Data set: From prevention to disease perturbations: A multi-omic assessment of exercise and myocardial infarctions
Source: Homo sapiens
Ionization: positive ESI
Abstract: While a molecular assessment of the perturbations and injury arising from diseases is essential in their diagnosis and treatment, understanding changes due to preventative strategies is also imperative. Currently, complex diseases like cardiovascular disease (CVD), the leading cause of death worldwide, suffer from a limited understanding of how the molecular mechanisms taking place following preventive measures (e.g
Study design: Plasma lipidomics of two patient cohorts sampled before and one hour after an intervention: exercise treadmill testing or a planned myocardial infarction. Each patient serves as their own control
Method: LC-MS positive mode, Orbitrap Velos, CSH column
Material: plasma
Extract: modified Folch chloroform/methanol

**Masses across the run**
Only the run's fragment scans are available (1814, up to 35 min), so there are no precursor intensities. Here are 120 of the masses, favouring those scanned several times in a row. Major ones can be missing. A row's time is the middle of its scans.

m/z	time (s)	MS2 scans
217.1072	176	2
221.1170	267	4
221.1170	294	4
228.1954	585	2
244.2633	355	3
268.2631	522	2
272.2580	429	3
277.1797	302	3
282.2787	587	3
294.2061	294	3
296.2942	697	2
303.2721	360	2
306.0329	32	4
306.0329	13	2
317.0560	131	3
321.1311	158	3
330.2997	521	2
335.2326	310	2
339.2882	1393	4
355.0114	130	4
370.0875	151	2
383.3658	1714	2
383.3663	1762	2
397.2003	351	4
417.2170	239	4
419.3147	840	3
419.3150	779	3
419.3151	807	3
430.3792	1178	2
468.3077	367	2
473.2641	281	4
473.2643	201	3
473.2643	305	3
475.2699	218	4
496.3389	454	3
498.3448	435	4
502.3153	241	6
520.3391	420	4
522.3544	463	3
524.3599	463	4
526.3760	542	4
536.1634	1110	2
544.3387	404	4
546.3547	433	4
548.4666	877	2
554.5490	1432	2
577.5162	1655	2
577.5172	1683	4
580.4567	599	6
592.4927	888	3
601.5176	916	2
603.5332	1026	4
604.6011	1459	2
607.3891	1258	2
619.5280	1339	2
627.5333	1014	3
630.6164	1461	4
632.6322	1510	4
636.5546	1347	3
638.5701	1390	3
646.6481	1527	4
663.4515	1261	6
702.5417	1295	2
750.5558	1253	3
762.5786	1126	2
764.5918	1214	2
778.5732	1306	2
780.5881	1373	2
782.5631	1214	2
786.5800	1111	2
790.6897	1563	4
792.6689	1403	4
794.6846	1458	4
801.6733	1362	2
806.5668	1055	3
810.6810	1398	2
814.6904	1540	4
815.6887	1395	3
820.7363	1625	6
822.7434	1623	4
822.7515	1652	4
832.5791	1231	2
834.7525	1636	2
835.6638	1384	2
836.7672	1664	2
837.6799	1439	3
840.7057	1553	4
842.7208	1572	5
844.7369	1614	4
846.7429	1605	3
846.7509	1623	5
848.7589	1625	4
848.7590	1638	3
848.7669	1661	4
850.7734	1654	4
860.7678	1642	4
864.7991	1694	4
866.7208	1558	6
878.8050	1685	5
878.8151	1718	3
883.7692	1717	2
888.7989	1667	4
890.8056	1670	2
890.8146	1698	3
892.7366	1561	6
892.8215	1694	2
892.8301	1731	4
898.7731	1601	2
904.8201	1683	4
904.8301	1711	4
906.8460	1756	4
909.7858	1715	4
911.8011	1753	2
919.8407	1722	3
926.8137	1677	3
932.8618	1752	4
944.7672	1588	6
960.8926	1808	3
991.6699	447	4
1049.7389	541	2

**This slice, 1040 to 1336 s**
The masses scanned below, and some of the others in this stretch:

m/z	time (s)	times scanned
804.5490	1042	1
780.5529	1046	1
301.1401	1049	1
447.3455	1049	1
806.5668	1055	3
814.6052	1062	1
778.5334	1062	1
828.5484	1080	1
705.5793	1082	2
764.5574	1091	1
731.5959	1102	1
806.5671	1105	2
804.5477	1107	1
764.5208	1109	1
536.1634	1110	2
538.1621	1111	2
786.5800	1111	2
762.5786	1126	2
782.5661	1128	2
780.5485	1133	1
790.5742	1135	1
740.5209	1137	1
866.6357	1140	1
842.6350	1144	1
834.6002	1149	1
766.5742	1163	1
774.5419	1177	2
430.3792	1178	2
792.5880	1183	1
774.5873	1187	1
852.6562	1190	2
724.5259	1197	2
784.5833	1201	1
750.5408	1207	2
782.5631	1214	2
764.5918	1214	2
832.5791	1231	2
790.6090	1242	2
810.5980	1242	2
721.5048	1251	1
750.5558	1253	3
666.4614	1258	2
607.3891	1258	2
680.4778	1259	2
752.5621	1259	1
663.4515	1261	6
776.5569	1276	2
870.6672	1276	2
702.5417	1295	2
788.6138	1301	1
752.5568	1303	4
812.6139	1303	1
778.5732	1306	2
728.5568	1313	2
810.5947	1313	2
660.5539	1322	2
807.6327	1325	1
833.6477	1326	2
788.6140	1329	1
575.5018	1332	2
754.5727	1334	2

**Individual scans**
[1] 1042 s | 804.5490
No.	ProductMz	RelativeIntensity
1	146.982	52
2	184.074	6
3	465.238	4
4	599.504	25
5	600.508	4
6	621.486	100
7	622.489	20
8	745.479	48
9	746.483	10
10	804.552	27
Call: C44H80NNaO8P+; most likely C44H80NO8P as [M+Na]+. No structure assigned. Class: Glycerophospholipids.
Peak assignments:
146.982 = C2H5NaO4P+
599.504 = C39H67O4+
745.479 = C41H71NaO8P+ loss of C3H9N
804.552 = C44H80NNaO8P+ (precursor)

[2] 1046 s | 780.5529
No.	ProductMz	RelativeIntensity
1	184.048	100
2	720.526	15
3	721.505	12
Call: Tentative composition C44H79NO8P+. This scan alone may not settle the call.

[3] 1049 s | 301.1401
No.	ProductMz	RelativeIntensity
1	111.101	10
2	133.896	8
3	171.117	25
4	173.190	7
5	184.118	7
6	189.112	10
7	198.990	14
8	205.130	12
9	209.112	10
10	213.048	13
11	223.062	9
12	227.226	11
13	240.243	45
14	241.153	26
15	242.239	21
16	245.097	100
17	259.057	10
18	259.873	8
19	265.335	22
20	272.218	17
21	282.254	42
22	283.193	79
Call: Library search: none. Formula: undetermined. Low-mass fragments fit 171.117 C13H15+.

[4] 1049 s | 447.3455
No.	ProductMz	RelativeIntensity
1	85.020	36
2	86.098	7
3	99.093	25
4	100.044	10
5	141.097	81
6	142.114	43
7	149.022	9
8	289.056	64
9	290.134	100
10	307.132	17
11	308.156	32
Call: Tentative composition C28H47O4+. This scan alone may not settle the call. Much of the strong signal is not assigned to this ion.

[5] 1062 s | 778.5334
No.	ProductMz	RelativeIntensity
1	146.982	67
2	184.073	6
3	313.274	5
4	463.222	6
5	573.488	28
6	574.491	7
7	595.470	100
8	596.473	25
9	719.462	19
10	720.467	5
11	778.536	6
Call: Tentative composition C42H78NNaO8P+. Class: Glycerophospholipids.
Peak assignments:
146.982 = C2H5NaO4P+
313.274 = C19H37O3+
463.222 = C23H37NaO6P+
573.488 = C37H65O4+
719.462 = C39H69NaO8P+ loss of C3H9N
778.536 = C42H78NNaO8P+ (precursor)

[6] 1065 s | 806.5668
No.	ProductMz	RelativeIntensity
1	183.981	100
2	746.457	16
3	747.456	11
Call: Tentative composition C46H81NO8P+. This scan alone may not settle the call.

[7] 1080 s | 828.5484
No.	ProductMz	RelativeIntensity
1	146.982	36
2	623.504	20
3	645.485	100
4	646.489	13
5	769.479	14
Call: C46H80NNaO8P+; most likely C46H80NO8P as [M+Na]+. No structure assigned. Class: Glycerophospholipids.
Peak assignments:
146.982 = C2H5NaO4P+
623.504 = C41H67O4+
769.479 = C43H71NaO8P+ loss of C3H9N

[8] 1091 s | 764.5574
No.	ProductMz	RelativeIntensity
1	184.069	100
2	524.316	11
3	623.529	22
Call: Tentative composition C44H79NO7P+. Much of the strong signal is not assigned to this ion.

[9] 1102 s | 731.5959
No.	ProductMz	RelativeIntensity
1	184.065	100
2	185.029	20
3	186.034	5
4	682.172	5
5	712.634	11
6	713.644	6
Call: Tentatively the lipid SM 36:2;O2 (C41H81N2O6P, [M+H]+). The selected precursor is its M+2 isotope peak.

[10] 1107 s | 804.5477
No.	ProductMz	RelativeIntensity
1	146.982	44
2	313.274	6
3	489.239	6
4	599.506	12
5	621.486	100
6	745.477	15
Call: C44H80NNaO8P+; most likely C44H80NO8P as [M+Na]+. No structure assigned.
Peak assignments:
146.982 = C2H5NaO4P+
313.274 = C19H37O3+
489.239 = C25H39NaO6P+
599.506 = C42H65NO+•
745.477 = C41H71NaO8P+ loss of C3H9N

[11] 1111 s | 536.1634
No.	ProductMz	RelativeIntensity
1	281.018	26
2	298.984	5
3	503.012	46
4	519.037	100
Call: Reads as siloxane background ion. This scan alone may not settle the call.

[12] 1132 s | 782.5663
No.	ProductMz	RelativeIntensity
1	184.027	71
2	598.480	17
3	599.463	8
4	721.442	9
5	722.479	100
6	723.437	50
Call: Composition C44H81NO8P+; not identified further. This scan alone may not settle the call. Much of the strong signal is not assigned to this ion.

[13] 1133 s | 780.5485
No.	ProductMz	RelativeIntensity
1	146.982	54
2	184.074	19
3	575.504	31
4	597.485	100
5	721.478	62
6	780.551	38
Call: C42H80NNaO8P+; most likely C42H80NO8P as [M+Na]+. No structure assigned. Class: Glycerophospholipids.
Peak assignments:
146.982 = C2H5NaO4P+
575.504 = C37H67O4+
721.478 = C39H71NaO8P+ loss of C3H9N
780.551 = C42H80NNaO8P+ (precursor)

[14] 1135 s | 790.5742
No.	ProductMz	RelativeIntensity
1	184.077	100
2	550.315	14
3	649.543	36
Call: Tentative composition C46H81NO7P+. This scan alone may not settle the call.

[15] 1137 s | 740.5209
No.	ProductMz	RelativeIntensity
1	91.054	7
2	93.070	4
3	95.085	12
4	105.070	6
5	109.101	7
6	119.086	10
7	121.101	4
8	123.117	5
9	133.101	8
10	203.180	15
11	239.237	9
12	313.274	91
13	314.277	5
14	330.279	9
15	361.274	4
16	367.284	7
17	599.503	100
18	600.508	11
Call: phosphatidylethanolamine; PE 36:4; C41H74NO8P; [M+H]+.
Peak assignments:
91.054 = C7H7+
93.070 = C7H9+
95.085 = C7H11+
105.070 = C8H9+
109.101 = C8H13+
119.086 = C9H11+
121.101 = C9H13+
123.117 = C9H15+
133.101 = C10H13+
203.180 = C15H23+
239.237 = C16H31O+
313.274 = C19H37O3+
330.279 = C22H36NO+
361.274 = C23H37O3+
367.284 = C22H39O4+
599.503 = C39H67O4+ loss of C2H8NO4P

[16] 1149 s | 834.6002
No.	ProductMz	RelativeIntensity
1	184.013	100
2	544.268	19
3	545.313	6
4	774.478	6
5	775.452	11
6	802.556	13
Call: Tentative composition C48H85NO8P+.

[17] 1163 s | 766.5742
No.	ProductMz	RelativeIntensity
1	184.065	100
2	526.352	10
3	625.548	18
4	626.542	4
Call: Tentative composition C44H81NO7P+. This scan alone may not settle the call.

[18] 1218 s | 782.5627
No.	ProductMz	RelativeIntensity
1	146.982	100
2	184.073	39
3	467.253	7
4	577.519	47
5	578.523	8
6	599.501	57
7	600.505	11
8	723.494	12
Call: Lipid PC 34:1 (C42H82NO8P, [M+Na]+); chains and positions are not fixed.
Peak assignments:
146.982 = C2H5NaO4P+
467.253 = C23H41NaO6P+
577.519 = C37H69O4+
723.494 = C39H73NaO8P+ loss of C3H9N

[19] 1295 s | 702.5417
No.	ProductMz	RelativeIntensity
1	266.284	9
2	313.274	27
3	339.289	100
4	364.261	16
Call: C39H77NO7P+; most likely C39H76NO7P as [M+H]+. No structure assigned. Class: Glycerophospholipids.
Peak assignments:
266.284 = C18H36N+
313.274 = C19H37O3+
339.289 = C21H39O3+
364.261 = C18H39NO4P+

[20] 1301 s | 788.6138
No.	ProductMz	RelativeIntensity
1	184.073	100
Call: PC 36:1, C44H86NO8P, [M+H]+; phosphatidylcholine by its class-specific fragments. Only the total of carbons and double bonds is known.
Peak assignments:
184.073 = C5H15NO4P+

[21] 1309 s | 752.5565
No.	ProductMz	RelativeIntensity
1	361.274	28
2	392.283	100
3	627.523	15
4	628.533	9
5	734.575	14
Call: Composition C43H79NO7P+; not identified further. Class: Glycerophospholipids.
Peak assignments:
361.274 = C23H37O3+
627.523 = C40H69NO4+•

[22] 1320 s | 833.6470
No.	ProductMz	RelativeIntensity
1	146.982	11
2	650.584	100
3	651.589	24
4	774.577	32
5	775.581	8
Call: C47H91N2NaO6P+; most likely C47H91N2O6P as [M+Na]+. No structure assigned. Class: Sphingolipids.
Peak assignments:
146.982 = C2H5NaO4P+
774.577 = C44H82NNaO6P+ loss of C3H9N

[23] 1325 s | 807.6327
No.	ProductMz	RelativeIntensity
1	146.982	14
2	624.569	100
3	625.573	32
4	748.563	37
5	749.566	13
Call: Lipid SM 40:2;O2 (C45H89N2O6P, [M+Na]+); chains and positions are not fixed.
Peak assignments:
146.982 = C2H5NaO4P+
748.563 = C42H80NNaO6P+ loss of C3H9N

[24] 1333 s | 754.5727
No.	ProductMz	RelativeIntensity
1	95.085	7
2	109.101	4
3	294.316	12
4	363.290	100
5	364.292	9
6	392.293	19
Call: Composition C43H81NO7P+; not identified further.
Peak assignments:
95.085 = C7H11+
109.101 = C8H13+
294.316 = C20H40N+
363.290 = C23H39O3+
392.293 = C20H43NO4P+

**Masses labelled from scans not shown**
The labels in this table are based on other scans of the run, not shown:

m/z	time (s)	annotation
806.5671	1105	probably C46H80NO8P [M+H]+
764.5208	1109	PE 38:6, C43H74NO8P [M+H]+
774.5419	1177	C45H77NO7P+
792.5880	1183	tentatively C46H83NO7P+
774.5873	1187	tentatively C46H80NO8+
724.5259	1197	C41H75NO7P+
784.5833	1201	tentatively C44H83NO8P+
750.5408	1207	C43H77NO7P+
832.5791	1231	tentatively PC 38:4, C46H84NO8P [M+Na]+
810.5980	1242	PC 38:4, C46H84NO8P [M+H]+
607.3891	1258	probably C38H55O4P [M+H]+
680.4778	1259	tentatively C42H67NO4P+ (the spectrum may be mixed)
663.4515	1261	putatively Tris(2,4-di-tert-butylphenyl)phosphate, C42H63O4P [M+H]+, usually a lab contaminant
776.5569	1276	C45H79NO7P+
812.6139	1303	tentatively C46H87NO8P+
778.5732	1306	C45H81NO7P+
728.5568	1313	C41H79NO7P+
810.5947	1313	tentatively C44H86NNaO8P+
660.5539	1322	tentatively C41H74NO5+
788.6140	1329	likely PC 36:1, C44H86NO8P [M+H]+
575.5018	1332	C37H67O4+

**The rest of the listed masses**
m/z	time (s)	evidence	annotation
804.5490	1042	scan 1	probably C44H80NO8P [M+Na]+
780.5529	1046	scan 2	tentatively C44H79NO8P+
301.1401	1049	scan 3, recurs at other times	no label (perhaps background, or a peak's tail)
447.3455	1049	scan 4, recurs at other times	tentatively C28H47O4+ (the spectrum may be mixed) (perhaps background, or a peak's tail)
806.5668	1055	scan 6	tentatively C46H81NO8P+
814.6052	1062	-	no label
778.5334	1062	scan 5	tentatively C42H78NNaO8P+
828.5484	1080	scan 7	probably C46H80NO8P [M+Na]+
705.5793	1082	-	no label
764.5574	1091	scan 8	tentatively C44H79NO7P+ (the spectrum may be mixed)
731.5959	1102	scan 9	perhaps an isotope peak of C41H82N2O6P+
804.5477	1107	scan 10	probably C44H80NO8P [M+Na]+
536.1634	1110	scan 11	probably a siloxane background ion
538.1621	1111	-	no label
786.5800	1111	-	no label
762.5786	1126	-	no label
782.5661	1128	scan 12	probably C44H81NO8P+ (the spectrum may be mixed)
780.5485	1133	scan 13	probably C42H80NO8P [M+Na]+
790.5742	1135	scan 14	tentatively C46H81NO7P+
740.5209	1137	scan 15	PE 36:4, C41H74NO8P [M+H]+
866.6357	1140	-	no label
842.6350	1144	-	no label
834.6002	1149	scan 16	tentatively C48H85NO8P+
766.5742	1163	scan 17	tentatively C44H81NO7P+
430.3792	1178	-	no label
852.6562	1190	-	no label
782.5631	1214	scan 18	PC 34:1, C42H82NO8P [M+Na]+
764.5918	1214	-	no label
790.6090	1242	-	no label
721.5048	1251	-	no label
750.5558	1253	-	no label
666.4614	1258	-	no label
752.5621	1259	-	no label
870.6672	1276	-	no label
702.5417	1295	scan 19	probably C39H76NO7P [M+H]+
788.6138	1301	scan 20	PC 36:1, C44H86NO8P [M+H]+
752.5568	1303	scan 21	C43H79NO7P+
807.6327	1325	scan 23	SM 40:2;O2, C45H89N2O6P [M+Na]+
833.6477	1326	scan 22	probably C47H91N2O6P [M+Na]+
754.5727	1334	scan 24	C43H81NO7P+